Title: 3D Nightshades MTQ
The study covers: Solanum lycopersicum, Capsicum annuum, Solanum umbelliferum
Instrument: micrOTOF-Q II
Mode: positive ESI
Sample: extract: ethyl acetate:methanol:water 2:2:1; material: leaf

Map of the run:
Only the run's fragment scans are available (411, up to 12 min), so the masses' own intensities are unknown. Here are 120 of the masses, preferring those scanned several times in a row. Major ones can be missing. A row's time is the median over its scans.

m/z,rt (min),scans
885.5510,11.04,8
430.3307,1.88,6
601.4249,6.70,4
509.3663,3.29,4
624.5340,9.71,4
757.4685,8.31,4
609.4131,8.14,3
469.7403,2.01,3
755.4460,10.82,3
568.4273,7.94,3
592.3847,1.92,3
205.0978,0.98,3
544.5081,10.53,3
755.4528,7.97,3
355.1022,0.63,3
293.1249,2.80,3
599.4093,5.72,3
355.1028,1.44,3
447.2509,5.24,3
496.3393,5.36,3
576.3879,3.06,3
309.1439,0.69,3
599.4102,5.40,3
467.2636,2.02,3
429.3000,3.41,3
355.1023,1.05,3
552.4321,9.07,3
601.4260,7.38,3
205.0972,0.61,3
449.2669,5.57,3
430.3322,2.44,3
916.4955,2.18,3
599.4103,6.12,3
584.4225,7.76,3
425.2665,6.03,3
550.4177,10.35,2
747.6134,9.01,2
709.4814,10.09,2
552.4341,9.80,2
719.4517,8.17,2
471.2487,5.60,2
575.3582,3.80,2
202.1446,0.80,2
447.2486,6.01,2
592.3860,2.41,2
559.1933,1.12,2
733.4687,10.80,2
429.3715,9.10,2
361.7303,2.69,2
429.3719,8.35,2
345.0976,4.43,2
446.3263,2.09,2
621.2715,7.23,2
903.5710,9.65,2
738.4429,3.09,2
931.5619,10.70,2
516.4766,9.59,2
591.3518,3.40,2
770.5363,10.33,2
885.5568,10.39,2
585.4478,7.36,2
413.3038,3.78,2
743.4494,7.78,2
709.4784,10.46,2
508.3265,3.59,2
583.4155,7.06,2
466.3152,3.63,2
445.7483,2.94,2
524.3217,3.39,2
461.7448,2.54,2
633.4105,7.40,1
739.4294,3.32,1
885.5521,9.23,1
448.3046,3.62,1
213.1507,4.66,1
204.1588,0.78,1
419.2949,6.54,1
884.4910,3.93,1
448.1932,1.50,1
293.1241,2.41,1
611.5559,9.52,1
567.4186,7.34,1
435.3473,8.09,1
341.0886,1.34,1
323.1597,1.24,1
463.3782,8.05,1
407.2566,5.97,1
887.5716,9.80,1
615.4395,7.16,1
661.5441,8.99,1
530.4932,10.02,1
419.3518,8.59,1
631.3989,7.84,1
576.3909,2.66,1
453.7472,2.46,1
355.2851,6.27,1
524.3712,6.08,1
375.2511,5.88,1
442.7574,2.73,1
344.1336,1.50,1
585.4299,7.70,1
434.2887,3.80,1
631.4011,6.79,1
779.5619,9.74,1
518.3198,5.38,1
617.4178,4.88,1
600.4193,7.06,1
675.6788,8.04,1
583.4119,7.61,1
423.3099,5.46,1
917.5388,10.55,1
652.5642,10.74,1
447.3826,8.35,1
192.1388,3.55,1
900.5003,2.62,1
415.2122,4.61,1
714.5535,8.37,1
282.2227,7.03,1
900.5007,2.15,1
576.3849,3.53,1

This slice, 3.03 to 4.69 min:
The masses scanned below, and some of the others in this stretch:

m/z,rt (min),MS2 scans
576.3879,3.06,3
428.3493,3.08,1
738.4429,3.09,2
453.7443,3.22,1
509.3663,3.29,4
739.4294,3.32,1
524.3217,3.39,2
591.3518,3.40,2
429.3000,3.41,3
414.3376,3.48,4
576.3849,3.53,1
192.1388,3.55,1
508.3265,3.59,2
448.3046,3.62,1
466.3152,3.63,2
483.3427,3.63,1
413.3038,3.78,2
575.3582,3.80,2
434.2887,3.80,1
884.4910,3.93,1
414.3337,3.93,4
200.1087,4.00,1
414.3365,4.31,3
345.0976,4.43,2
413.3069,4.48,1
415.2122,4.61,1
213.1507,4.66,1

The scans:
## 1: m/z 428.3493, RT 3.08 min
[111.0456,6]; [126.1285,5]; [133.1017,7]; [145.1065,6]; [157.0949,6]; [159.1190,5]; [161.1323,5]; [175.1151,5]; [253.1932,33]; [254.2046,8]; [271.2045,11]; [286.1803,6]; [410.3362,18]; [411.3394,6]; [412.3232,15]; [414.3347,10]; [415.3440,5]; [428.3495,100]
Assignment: Candidate ion formulas, none certain: C23H46N3O4+ 0.65. Top candidate: [M+H]+ of C23H45N3O4. Assuming C23H46N3O4+: assigned product ions: 414.3347 C22H44N3O4+, 412.3232 C22H42N3O4+, 410.3362 C23H44N3O3+, 286.1803 C13H24N3O4+, 271.2045 C14H27N2O3+, 253.1932 C14H25N2O2+, 161.1323 C12H17+, 159.1190 C12H15+, 133.1017 C10H13+, 126.1285 C8H16N+, 111.0456 C6H7O2+.

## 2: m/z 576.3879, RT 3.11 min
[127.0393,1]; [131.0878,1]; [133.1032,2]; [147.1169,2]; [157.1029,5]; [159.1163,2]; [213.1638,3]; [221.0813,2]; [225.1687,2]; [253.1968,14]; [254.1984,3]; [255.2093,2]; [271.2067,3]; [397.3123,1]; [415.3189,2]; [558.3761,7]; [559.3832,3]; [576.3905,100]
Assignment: [M+H]+ of C33H53NO7; a weak lead is 3beta-{O-glucopyranosyloxy}-22alphaN-spirosol-5-ene, CC1CCC2(NC1)OC1CC3C4CC=C5CC(OC6OC(CO)C(O)C(O)C6O)CCC5(C)C4CCC3(C)C1C2C or something close to it. (p = 0.53). Likely class: Steroids and steroid derivatives.
Fragment ions:
  m/z 127.0393 C6H7O3+
  m/z 131.0878 C10H11+
  m/z 133.1032 C10H13+
  m/z 147.1169 C11H15+
  m/z 157.1029 C12H13+
  m/z 159.1163 C12H15+
  m/z 213.1638 C16H21+
  m/z 221.0813 C12H13O4+
  m/z 253.1968 C19H25+
  m/z 255.2093 C19H27+
  m/z 271.2067 C19H27O+
  m/z 397.3123 C27H41O2+
  m/z 415.3189 C27H43O3+
  m/z 558.3761 C33H52NO6+ (loss of H2O)
  m/z 576.3905 C33H54NO7+ precursor

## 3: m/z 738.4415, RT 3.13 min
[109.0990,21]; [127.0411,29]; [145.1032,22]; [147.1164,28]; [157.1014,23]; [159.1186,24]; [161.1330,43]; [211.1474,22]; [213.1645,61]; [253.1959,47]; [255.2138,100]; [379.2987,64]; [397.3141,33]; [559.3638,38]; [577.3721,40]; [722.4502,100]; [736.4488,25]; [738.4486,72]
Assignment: Best ion formula, uncertain: C39H64NO12+. A better scan would help confirm this. (p = 0.90).
Fragment ions:
  m/z 127.0411 C6H7O3+
  m/z 145.1032 C11H13+
  m/z 147.1164 C11H15+
  m/z 157.1014 C12H13+
  m/z 159.1186 C12H15+
  m/z 161.1330 C12H17+
  m/z 211.1474 C16H19+
  m/z 213.1645 C16H21+
  m/z 253.1959 C19H25+
  m/z 255.2138 C19H27+
  m/z 379.2987 C27H39O+
  m/z 397.3141 C27H41O2+
  m/z 559.3638 C33H51O7+
  m/z 577.3721 C33H53O8+
  m/z 738.4486 C39H64NO12+ precursor

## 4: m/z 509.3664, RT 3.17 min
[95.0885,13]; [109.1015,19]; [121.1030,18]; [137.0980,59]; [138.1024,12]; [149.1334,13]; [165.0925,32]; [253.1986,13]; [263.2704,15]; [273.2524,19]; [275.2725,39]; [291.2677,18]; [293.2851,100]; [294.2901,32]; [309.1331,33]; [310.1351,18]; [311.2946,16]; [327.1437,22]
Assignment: Fragments with one fitting formula: 121.1030 C9H13+.

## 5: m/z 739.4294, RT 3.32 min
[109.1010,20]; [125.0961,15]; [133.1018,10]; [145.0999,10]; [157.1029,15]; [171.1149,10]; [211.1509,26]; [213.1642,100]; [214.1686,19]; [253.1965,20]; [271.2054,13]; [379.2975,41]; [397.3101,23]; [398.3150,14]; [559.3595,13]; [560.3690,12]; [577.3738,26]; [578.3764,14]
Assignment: Best ion formula, uncertain: C39H63O13+. (p = 0.79).
Chance of each structure for C39H62O13 [M+H]+:
  Funkioside C, CC1CCC2(OC1)OC1CC3C4CC=C5CC(OC6OC(CO)C(OC7OC(CO)C(O)C(O)C7O)C(O)C6O)CCC5(C)C4CCC3(C)C1C2C, p=0.16
  CC1CCC2(OC1)OC1CC3C4CC=C5CC(OC6OC(CO)C(O)C(OC7OC(CO)C(O)C(O)C7O)C6O)CCC5(C)C4CCC3(C)C1C2C, p=0.07
  CC1CCC2(OC1)OC1CC3(O)C4CC=C5CC(OC6OC(CO)C(O)C(O)C6OC6OC(C)C(O)C(O)C6O)CCC5(C)C4CCC3(C)C1C2C, p=0.05
  something else, p=0.72
Fragment ions:
  m/z 109.1010 C8H13+
  m/z 125.0961 C8H13O+
  m/z 133.1018 C10H13+
  m/z 157.1029 C12H13+
  m/z 211.1509 C16H19+
  m/z 213.1642 C16H21+
  m/z 253.1965 C19H25+
  m/z 271.2054 C19H27O+
  m/z 379.2975 C27H39O+
  m/z 397.3101 C27H41O2+
  m/z 577.3738 C33H53O8+

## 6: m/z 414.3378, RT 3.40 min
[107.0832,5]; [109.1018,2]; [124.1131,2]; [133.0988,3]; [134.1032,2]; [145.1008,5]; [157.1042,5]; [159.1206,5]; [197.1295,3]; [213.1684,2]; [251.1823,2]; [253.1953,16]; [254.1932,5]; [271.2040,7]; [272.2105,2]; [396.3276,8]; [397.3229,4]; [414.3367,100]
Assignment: Composition C27H44NO2+; not identified further. A better scan would help confirm this.

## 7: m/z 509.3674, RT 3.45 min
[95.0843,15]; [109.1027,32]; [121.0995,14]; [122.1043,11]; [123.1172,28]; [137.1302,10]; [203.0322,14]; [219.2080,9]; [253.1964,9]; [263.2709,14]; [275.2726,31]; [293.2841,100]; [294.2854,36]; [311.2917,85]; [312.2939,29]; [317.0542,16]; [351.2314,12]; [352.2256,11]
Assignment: Fragments with one fitting formula: 109.1027 C8H13+.

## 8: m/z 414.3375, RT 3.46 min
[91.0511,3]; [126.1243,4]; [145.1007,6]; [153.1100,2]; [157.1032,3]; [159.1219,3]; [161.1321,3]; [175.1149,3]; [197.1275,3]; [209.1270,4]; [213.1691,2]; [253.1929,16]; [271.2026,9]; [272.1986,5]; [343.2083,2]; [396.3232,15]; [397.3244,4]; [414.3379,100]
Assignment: Composition C27H44NO2+; not identified further. A better scan would help confirm this.

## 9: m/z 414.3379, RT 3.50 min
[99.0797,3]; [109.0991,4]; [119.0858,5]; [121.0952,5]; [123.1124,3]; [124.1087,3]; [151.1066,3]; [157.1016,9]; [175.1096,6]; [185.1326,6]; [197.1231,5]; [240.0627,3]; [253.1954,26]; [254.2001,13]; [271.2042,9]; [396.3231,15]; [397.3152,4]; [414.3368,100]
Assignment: Ion C27H44NO2+, likely [M+H]+ of C27H43NO2; structure open. (p = 0.87). Likely class: Steroids and steroid derivatives.
Chance of each structure for C27H43NO2 [M+H]+:
  Solasodine, CC1CCC2(NC1)OC1CC3C4CC=C5CC(O)CCC5(C)C4CCC3(C)C1C2C, p=0.38
  CC1CCNC2(C1)OC1CC3C4CC=C5CC(O)CCC5(C)C4CCC3(C)C1C2C, p=0.17
  CC1CCC2(NC1)OC1CC3C4C=CC5CC(O)CCC5(C)C4CCC3(C)C1C2C, p=0.09
  CC1CCC2(NC1)OC1CC3C4CC=C5CC(O)CCC5(C)C4CCC3C1(C)C2C, p=0.04
  something else, p=0.32
Fragment ions:
  m/z 99.0797 C6H11O+
  m/z 119.0858 C9H11+
  m/z 157.1016 C12H13+
  m/z 185.1326 C14H17+
  m/z 253.1954 C19H25+
  m/z 271.2042 C19H27O+
  m/z 397.3152 C27H41O2+ (loss of NH3)
  m/z 414.3368 C27H44NO2+ precursor

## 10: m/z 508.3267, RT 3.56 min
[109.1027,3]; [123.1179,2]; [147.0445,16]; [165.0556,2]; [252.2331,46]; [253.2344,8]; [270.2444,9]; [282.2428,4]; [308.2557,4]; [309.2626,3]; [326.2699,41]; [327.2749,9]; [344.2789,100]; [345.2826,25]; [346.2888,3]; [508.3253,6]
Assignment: Best ion formula, uncertain: C28H46NO7+. (p = 0.78).
Fragment ions:
  m/z 147.0445 C9H7O2+
  m/z 252.2331 C16H30NO+
  m/z 270.2444 C16H32NO2+
  m/z 282.2428 C17H32NO2+
  m/z 326.2699 C19H36NO3+
  m/z 344.2789 C19H38NO4+
  m/z 508.3253 C28H46NO7+ precursor

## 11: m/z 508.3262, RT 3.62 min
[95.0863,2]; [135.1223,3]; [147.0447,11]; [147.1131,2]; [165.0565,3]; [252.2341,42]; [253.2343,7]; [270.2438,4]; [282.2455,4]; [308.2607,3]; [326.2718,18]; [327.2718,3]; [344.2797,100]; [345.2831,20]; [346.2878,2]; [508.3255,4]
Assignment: Best ion formula, uncertain: C28H46NO7+. (p = 0.78).
Fragment ions:
  m/z 147.0447 C9H7O2+
  m/z 252.2341 C16H30NO+
  m/z 270.2438 C16H32NO2+
  m/z 326.2718 C19H36NO3+
  m/z 344.2797 C19H38NO4+
  m/z 508.3255 C28H46NO7+ precursor

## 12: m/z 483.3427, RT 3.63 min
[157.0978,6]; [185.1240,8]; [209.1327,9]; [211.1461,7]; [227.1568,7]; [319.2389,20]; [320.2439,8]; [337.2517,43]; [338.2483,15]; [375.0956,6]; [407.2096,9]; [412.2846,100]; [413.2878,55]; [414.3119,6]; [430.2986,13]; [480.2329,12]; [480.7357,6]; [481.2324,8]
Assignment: Tentatively glycocholic acid, CC(CCC(=O)NCC(=O)O)C1CCC2C3C(O)CC4CC(O)CCC4(C)C3CC(O)C12C (C26H43NO6, [M+NH4]+). (p = 0.69). Likely class: Steroids and steroid derivatives.
Chance of each structure for C26H43NO6 [M+NH4]+:
  glycocholic acid, CC(CCC(=O)NCC(=O)O)C1CCC2C3C(O)CC4CC(O)CCC4(C)C3CC(O)C12C, p=0.69
  something else, p=0.31
Fragment ions:
  m/z 157.0978 C7H13N2O2+
  m/z 209.1327 C16H17+
  m/z 211.1461 C11H19N2O2+
  m/z 227.1568 C15H19N2+
  m/z 319.2389 C19H31N2O2+
  m/z 338.2483 C23H32NO+
  m/z 412.2846 C26H38NO3+
  m/z 413.2878 C23H41O6+ (loss of C3H6N2)
  m/z 430.2986 C26H40NO4+ (loss of 2 H2O + NH3)

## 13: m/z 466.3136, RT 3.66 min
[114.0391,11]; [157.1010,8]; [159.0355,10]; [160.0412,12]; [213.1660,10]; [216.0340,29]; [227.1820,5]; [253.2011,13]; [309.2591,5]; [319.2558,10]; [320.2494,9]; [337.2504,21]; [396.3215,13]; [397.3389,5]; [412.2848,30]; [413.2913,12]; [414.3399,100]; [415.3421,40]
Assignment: Comes out with scan 12, and the two masses fit one molecule, C26H43NO6, as [M+NH4]+ there and [M+H]+ here. That would make the ion C26H44NO6+.

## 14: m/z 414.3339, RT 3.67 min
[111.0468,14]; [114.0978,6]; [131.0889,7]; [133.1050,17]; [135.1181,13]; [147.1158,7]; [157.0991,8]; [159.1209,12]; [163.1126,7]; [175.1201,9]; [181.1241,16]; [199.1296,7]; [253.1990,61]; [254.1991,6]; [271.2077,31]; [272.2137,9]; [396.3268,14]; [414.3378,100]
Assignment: Ion C27H44NO2+, likely [M+H]+ of C27H43NO2; structure open. (p = 0.73).
Chance of each structure for C27H43NO2 [M+H]+:
  Solasodine, CC1CCC2(NC1)OC1CC3C4CC=C5CC(O)CCC5(C)C4CCC3(C)C1C2C, p=0.28
  CC1CCNC2(C1)OC1CC3C4CC=C5CC(O)CCC5(C)C4CCC3(C)C1C2C, p=0.09
  CC1CCC2(NC1)OC1CC3C4C=CC5CC(O)CCC5(C)C4CCC3(C)C1C2C, p=0.08
  something else, p=0.55
Fragment ions:
  m/z 135.1181 C10H15+
  m/z 163.1126 C11H15O+
  m/z 181.1241 C11H17O2+
  m/z 253.1990 C19H25+
  m/z 271.2077 C19H27O+
  m/z 396.3268 C27H42NO+ (loss of H2O)
  m/z 414.3378 C27H44NO2+ precursor

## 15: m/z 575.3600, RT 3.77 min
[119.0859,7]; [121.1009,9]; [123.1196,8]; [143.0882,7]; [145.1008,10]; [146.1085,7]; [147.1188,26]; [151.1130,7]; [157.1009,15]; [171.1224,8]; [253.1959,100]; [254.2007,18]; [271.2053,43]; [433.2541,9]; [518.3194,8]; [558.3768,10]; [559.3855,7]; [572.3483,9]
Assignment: Best ion formula, uncertain: C33H51O8+. (p = 0.78).
Fragment ions:
  m/z 119.0859 C9H11+
  m/z 121.1009 C9H13+
  m/z 143.0882 C11H11+
  m/z 145.1008 C11H13+
  m/z 147.1188 C11H15+
  m/z 151.1130 C10H15O+
  m/z 157.1009 C12H13+
  m/z 253.1959 C19H25+
  m/z 271.2053 C19H27O+

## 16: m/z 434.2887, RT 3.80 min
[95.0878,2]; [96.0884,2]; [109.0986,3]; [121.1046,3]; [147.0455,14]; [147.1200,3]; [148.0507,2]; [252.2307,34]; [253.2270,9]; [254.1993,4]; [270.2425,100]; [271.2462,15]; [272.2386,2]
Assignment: Best ion formula, uncertain: C25H40NO5+. (p = 0.75).
Fragment ions:
  m/z 147.0455 C9H7O2+
  m/z 252.2307 C16H30NO+
  m/z 270.2425 C16H32NO2+

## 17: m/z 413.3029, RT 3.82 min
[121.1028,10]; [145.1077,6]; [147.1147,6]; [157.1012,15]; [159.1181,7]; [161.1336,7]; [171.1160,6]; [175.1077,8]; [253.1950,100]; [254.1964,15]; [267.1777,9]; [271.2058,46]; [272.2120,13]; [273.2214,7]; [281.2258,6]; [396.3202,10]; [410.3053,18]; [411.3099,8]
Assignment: Composition C27H41O3+; not identified further. A better scan would help confirm this. (p = 0.91).
Fragment ions:
  m/z 121.1028 C9H13+
  m/z 157.1012 C12H13+
  m/z 159.1181 C12H15+
  m/z 161.1336 C12H17+
  m/z 171.1160 C13H15+
  m/z 253.1950 C19H25+
  m/z 267.1777 C19H23O+
  m/z 271.2058 C19H27O+
  m/z 273.2214 C19H29O+
  m/z 281.2258 C21H29+

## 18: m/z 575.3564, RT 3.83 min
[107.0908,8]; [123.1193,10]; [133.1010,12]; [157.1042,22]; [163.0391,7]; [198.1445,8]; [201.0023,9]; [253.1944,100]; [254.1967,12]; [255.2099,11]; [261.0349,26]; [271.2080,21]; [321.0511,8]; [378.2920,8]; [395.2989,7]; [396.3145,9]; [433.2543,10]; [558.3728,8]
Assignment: Best ion formula, uncertain: C33H51O8+. A better scan would help confirm this. (p = 0.76).
Chance of each structure for C33H50O8 [M+H]+:
  C=C1CCC2(OC1)OC1CC3C4CC=C5CC(OC6OC(CO)C(O)C(O)C6O)CCC5(C)C4CCC3(C)C1C2C, p=0.13
  something else, p=0.87
Fragment ions:
  m/z 123.1193 C9H15+
  m/z 133.1010 C10H13+
  m/z 163.0391 C9H7O3+
  m/z 201.0023 C7H5O7+
  m/z 253.1944 C19H25+
  m/z 255.2099 C19H27+
  m/z 271.2080 C19H27O+
  m/z 395.2989 C27H39O2+

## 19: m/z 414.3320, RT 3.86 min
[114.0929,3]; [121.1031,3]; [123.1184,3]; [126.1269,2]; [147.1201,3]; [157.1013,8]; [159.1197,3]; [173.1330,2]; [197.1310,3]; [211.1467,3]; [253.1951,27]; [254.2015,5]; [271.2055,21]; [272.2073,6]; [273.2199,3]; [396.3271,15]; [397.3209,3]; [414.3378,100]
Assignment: Candidate ion formulas, none certain: C22H44N3O4+ 0.21. Fragments with one fitting formula: 126.1269 C8H16N+, 123.1184 C9H15+, 121.1031 C9H13+.

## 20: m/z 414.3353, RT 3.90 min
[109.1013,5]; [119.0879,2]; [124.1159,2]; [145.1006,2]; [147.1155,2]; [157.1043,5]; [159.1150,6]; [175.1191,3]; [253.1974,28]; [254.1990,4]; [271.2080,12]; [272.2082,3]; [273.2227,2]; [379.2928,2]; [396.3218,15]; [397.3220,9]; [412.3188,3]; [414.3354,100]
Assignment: Composition C27H44NO2+; not identified further. A better scan would help confirm this. (p = 0.90).
Fragment ions:
  m/z 109.1013 C8H13+
  m/z 119.0879 C9H11+
  m/z 145.1006 C11H13+
  m/z 253.1974 C19H25+
  m/z 271.2080 C19H27O+
  m/z 273.2227 C19H29O+
  m/z 414.3354 C27H44NO2+ precursor

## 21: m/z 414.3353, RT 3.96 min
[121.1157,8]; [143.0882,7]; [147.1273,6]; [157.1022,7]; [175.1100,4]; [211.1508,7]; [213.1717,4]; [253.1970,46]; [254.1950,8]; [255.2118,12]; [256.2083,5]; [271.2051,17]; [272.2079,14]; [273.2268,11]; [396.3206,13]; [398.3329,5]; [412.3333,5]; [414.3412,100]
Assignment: Ion C27H44NO2+, likely [M+H]+ of C27H43NO2; structure open. (p = 0.81).
Chance of each structure for C27H43NO2 [M+H]+:
  Solasodine, CC1CCC2(NC1)OC1CC3C4CC=C5CC(O)CCC5(C)C4CCC3(C)C1C2C, p=0.34
  CC1CCNC2(C1)OC1CC3C4CC=C5CC(O)CCC5(C)C4CCC3(C)C1C2C, p=0.05
  CC1CCC2(NC1)OC1CC3C4C=CC5CC(O)CCC5(C)C4CCC3(C)C1C2C, p=0.04
  something else, p=0.57
Fragment ions:
  m/z 143.0882 C11H11+
  m/z 157.1022 C12H13+
  m/z 211.1508 C16H19+
  m/z 253.1970 C19H25+
  m/z 255.2118 C19H27+
  m/z 256.2083 C18H26N+
  m/z 271.2051 C19H27O+
  m/z 414.3412 C27H44NO2+ precursor

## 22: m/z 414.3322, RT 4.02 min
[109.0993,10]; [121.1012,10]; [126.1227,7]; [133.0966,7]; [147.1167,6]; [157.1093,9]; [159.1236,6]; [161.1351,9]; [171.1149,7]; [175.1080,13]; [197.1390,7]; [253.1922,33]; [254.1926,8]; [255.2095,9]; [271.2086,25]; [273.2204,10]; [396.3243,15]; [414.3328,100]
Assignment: Candidate ion formulas, none certain: C22H44N3O4+ 0.54. Top candidate: [M+H]+ of C22H43N3O4. Assuming C22H44N3O4+: assigned product ions: 396.3243 C22H42N3O3+, 271.2086 C19H27O+, 253.1922 C14H25N2O2+, 175.1080 C7H15N2O3+, 171.1149 C8H15N2O2+, 161.1351 C12H17+, 147.1167 C11H15+, 133.0966 C5H13N2O2+, 121.1012 C9H13+. Losses from the precursor: H2O to 396.3243.

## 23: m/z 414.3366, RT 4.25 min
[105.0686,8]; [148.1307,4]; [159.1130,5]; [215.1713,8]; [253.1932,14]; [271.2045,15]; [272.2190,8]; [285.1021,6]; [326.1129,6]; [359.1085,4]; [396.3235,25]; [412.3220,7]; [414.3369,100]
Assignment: Composition C27H44NO2+; not identified further.

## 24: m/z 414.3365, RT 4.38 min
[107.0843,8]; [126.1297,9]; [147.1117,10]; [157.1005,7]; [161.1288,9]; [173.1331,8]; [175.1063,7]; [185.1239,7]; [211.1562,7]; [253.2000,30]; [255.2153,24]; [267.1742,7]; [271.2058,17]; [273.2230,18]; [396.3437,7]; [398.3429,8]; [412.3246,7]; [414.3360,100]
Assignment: Composition C27H44NO2+; not identified further. A better scan would help confirm this.

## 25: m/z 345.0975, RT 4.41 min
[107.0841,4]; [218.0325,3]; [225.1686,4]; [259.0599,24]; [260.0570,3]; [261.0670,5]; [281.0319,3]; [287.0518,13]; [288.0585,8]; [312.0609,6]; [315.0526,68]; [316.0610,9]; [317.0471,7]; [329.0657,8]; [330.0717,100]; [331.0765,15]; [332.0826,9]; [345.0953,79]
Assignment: santin, COc1ccc(-c2oc3cc(O)c(OC)c(O)c3c(=O)c2OC)cc1 or a close isomer (C18H16O7, [M+H]+). A better scan would help confirm this. (p = 0.93).
Chance of each structure for C18H16O7 [M+H]+:
  santin, COc1ccc(-c2oc3cc(O)c(OC)c(O)c3c(=O)c2OC)cc1, p=0.40
  something else, p=0.60
Fragment ions:
  m/z 259.0599 C14H11O5+ (loss of C4H6O2)
  m/z 315.0526 C16H11O7+ (loss of C2H6)
  m/z 329.0657 C17H13O7+ (loss of CH4)
  m/z 345.0953 C18H17O7+ precursor

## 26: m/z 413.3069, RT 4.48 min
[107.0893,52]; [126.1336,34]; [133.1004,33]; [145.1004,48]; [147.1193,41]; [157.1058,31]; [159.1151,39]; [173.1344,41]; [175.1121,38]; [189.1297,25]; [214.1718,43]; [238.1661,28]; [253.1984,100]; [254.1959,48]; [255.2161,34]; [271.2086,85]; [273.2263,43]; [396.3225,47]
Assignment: Best ion formula, uncertain: C27H41O3+. (p = 0.81).
Chance of each structure:
  Episceptrumgenin, C=C1CCC2(OC1)OC1CC3C4CC=C5CC(O)CCC5(C)C4CCC3(C)C1C2C as [M+H]+, p=0.08
  Nuatigenin, CC1C2C(CC3C4CC=C5CC(O)CCC5(C)C4CCC32C)OC12CCC(C)(CO)O2 as [M+H-H2O]+, p=0.06
  C=C1CCC2(OC1)OC1CC3C4CC=C5CCCC(O)C5(C)C4CCC3(C)C1C2C as [M+H]+, p=0.06
  Isonarthogenin, CC1C2C(CC3C4CC=C5CC(O)CCC5(C)C4CCC32C)OC12CCC(CO)CO2 as [M+H-H2O]+, p=0.04
  CC1C2C(CC3C4CC=C5CC(O)CCC5(C)C4CCC32C)OC12CC(C)(CO)CO2 as [M+H-H2O]+, p=0.03
  something else, p=0.73
Fragment ions:
  m/z 133.1004 C10H13+
  m/z 145.1004 C11H13+
  m/z 147.1193 C11H15+
  m/z 173.1344 C13H17+
  m/z 175.1121 C12H15O+
  m/z 189.1297 C13H17O+
  m/z 253.1984 C19H25+
  m/z 271.2086 C19H27O+

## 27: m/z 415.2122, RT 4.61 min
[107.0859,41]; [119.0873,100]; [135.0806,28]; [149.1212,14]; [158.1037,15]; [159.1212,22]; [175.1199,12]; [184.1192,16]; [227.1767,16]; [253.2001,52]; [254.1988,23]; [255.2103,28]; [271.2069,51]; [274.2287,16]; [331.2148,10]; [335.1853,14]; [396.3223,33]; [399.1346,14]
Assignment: Best ion formula, uncertain: C24H31O6+. (p = 0.56).
Fragment ions:
  m/z 107.0859 C8H11+
  m/z 119.0873 C9H11+
  m/z 135.0806 C9H11O+
  m/z 255.2103 C19H27+
  m/z 271.2069 C19H27O+
  m/z 335.1853 C19H27O5+ (loss of C5H4O)

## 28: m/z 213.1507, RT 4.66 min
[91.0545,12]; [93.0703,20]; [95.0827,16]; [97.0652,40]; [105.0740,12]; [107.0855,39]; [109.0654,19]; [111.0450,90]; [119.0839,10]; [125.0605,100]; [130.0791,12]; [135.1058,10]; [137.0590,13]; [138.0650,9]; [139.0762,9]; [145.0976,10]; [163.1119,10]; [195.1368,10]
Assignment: Ion C12H21O3+, likely [M+H]+ of C12H20O3; structure open. (p = 0.84).
Chance of each structure for C12H20O3 [M+H]+:
  2-hexyl-4-methoxy-2,3-dihydropyran-6-one, CCCCCCC1CC(OC)=CC(=O)O1, p=0.07
  3-hexylidene-4-methoxy-5-methyloxolan-2-one, CCCCCC=C1C(=O)OC(C)C1OC, p=0.05
  something else, p=0.88
Fragment ions:
  m/z 91.0545 C7H7+
  m/z 93.0703 C7H9+
  m/z 97.0652 C6H9O+
  m/z 107.0855 C8H11+
  m/z 109.0654 C7H9O+
  m/z 111.0450 C6H7O2+
  m/z 125.0605 C7H9O2+ (loss of C5H12O)
  m/z 139.0762 C8H11O2+ (loss of C4H10O)
  m/z 163.1119 C11H15O+

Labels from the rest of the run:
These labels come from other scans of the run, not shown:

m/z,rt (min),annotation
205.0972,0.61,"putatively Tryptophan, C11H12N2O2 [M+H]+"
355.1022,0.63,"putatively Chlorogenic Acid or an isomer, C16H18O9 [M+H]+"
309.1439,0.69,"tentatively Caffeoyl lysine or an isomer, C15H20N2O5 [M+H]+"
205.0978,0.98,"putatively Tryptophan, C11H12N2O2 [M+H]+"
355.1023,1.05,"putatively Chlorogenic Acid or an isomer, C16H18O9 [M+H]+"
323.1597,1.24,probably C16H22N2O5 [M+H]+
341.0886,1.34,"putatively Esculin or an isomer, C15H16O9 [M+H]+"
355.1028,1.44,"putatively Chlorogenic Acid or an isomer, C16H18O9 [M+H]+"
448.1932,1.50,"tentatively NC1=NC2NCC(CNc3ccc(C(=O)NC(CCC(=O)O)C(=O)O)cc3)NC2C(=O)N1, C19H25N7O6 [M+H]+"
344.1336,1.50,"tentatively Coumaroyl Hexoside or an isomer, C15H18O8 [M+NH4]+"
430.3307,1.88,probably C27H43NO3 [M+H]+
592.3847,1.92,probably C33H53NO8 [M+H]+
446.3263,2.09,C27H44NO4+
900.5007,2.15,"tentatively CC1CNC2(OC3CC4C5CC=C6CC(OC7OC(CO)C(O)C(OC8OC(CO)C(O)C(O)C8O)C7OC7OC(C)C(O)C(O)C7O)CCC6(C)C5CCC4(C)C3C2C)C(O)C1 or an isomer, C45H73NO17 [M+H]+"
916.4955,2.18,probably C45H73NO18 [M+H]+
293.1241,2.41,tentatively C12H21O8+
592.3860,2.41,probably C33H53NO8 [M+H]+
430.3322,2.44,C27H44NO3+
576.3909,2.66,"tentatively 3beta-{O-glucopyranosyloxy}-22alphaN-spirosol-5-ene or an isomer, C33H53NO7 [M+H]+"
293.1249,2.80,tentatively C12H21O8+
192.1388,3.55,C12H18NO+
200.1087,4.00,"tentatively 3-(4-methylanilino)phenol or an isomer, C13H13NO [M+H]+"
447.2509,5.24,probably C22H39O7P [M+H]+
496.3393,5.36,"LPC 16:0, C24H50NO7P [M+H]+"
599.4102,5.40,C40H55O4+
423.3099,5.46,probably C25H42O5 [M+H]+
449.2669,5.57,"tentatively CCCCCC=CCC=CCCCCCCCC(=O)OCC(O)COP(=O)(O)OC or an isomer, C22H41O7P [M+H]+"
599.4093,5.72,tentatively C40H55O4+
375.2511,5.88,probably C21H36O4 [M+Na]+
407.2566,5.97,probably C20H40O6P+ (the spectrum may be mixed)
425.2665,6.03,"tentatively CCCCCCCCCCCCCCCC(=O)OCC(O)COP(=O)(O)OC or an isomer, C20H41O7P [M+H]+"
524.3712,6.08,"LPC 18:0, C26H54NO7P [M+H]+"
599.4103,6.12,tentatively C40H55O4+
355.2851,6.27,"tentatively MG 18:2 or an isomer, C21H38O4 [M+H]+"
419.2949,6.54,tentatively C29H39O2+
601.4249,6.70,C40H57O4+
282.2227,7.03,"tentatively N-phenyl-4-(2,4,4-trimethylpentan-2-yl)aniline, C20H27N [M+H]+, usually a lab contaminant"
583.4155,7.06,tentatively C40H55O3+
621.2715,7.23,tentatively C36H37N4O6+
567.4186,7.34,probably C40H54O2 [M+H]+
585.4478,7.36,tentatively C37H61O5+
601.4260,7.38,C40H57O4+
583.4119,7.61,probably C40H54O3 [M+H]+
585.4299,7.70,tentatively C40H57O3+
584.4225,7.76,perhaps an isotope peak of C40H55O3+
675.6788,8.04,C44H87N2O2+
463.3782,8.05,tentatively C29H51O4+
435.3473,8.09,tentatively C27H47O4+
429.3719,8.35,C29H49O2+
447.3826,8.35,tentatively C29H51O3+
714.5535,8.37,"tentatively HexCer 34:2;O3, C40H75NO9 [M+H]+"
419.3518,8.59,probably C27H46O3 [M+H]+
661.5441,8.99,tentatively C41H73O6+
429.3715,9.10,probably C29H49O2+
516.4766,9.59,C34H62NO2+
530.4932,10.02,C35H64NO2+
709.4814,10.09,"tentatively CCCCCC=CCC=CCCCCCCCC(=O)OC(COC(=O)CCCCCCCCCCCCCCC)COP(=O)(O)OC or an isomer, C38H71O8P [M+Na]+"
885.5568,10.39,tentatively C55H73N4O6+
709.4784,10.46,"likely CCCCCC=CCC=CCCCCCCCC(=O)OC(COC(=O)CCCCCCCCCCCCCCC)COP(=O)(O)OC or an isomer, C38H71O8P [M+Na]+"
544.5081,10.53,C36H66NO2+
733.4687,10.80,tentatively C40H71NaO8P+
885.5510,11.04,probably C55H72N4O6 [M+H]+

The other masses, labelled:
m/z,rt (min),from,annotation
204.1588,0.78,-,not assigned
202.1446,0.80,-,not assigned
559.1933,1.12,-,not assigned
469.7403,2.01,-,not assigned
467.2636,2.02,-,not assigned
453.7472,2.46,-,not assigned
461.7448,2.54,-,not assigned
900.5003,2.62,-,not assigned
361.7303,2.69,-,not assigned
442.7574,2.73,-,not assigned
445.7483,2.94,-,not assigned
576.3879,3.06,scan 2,"tentatively 3beta-{O-glucopyranosyloxy}-22alphaN-spirosol-5-ene or an isomer, C33H53NO7 [M+H]+"
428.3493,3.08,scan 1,not assigned
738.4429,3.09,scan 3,tentatively C39H64NO12+
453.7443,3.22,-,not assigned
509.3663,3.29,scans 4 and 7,not assigned
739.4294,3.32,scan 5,tentatively C39H63O13+
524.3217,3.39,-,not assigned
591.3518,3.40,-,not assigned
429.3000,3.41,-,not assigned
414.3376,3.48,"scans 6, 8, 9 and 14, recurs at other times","probably C27H43NO2 [M+H]+ (perhaps background, or a peak's tail)"
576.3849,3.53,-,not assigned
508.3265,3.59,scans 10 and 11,tentatively C28H46NO7+
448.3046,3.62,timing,probably [M+H-H2O]+ of the molecule that gives 483.3427 (tentatively glycocholic acid)
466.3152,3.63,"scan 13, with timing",probably [M+H]+ of the molecule that gives 483.3427 (tentatively glycocholic acid)
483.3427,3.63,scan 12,"tentatively glycocholic acid, C26H43NO6 [M+NH4]+"
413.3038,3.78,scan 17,probably C27H41O3+
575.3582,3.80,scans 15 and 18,tentatively C33H51O8+
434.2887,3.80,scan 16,tentatively C25H40NO5+
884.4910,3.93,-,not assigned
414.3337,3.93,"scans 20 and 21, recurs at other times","probably C27H43NO2 [M+H]+ (perhaps background, or a peak's tail)"
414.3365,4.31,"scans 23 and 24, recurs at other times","probably C27H44NO2+ (perhaps background, or a peak's tail)"
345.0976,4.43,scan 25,"likely santin or an isomer, C18H16O7 [M+H]+"
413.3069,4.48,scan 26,tentatively C27H41O3+
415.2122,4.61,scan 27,tentatively C24H31O6+
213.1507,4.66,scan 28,probably C12H20O3 [M+H]+
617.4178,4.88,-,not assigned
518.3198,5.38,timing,probably [M+Na]+ of the molecule that gives 496.3393 (LPC 16:0)
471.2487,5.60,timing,probably [M+Na]+ of the molecule that gives 449.2669 (tentatively CCCCCC=CCC=CCCCCCCCC(=O)OCC(O)COP(=O)(O)OC or an isomer)
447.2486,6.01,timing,probably [M+Na]+ of the molecule that gives 425.2665 (tentatively CCCCCCCCCCCCCCCC(=O)OCC(O)COP(=O)(O)OC or an isomer)
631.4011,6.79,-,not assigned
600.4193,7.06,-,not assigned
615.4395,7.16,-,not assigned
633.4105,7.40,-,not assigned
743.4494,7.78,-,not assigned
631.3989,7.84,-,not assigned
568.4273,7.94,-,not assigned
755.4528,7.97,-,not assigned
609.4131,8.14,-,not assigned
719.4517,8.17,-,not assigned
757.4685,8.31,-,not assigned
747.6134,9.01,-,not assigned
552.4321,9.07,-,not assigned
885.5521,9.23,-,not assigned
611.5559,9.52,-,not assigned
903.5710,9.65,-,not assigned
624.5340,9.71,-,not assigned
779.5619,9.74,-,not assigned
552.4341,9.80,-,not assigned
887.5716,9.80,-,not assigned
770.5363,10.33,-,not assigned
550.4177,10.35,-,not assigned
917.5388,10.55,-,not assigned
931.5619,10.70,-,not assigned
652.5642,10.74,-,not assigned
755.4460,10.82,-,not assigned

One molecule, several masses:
- At 3.63 min, 3 masses probably come from one molecule, tentatively glycocholic acid (C26H43NO6): 483.3427 [M+NH4]+, 466.3152 [M+H]+ and 448.3046 [M+H-H2O]+.
- At 5.36 min, 2 masses probably come from one molecule, LPC 16:0 (C24H50NO7P): 496.3393 [M+H]+ and 518.3198 [M+Na]+.
- At 5.57 min, 2 masses probably come from one molecule, tentatively CCCCCC=CCC=CCCCCCCCC(=O)OCC(O)COP(=O)(O)OC or an isomer (C22H41O7P): 449.2669 [M+H]+ and 471.2487 [M+Na]+.
- At 6.03 min, 2 masses probably come from one molecule, tentatively CCCCCCCCCCCCCCCC(=O)OCC(O)COP(=O)(O)OC or an isomer (C20H41O7P): 425.2665 [M+H]+ and 447.2486 [M+Na]+.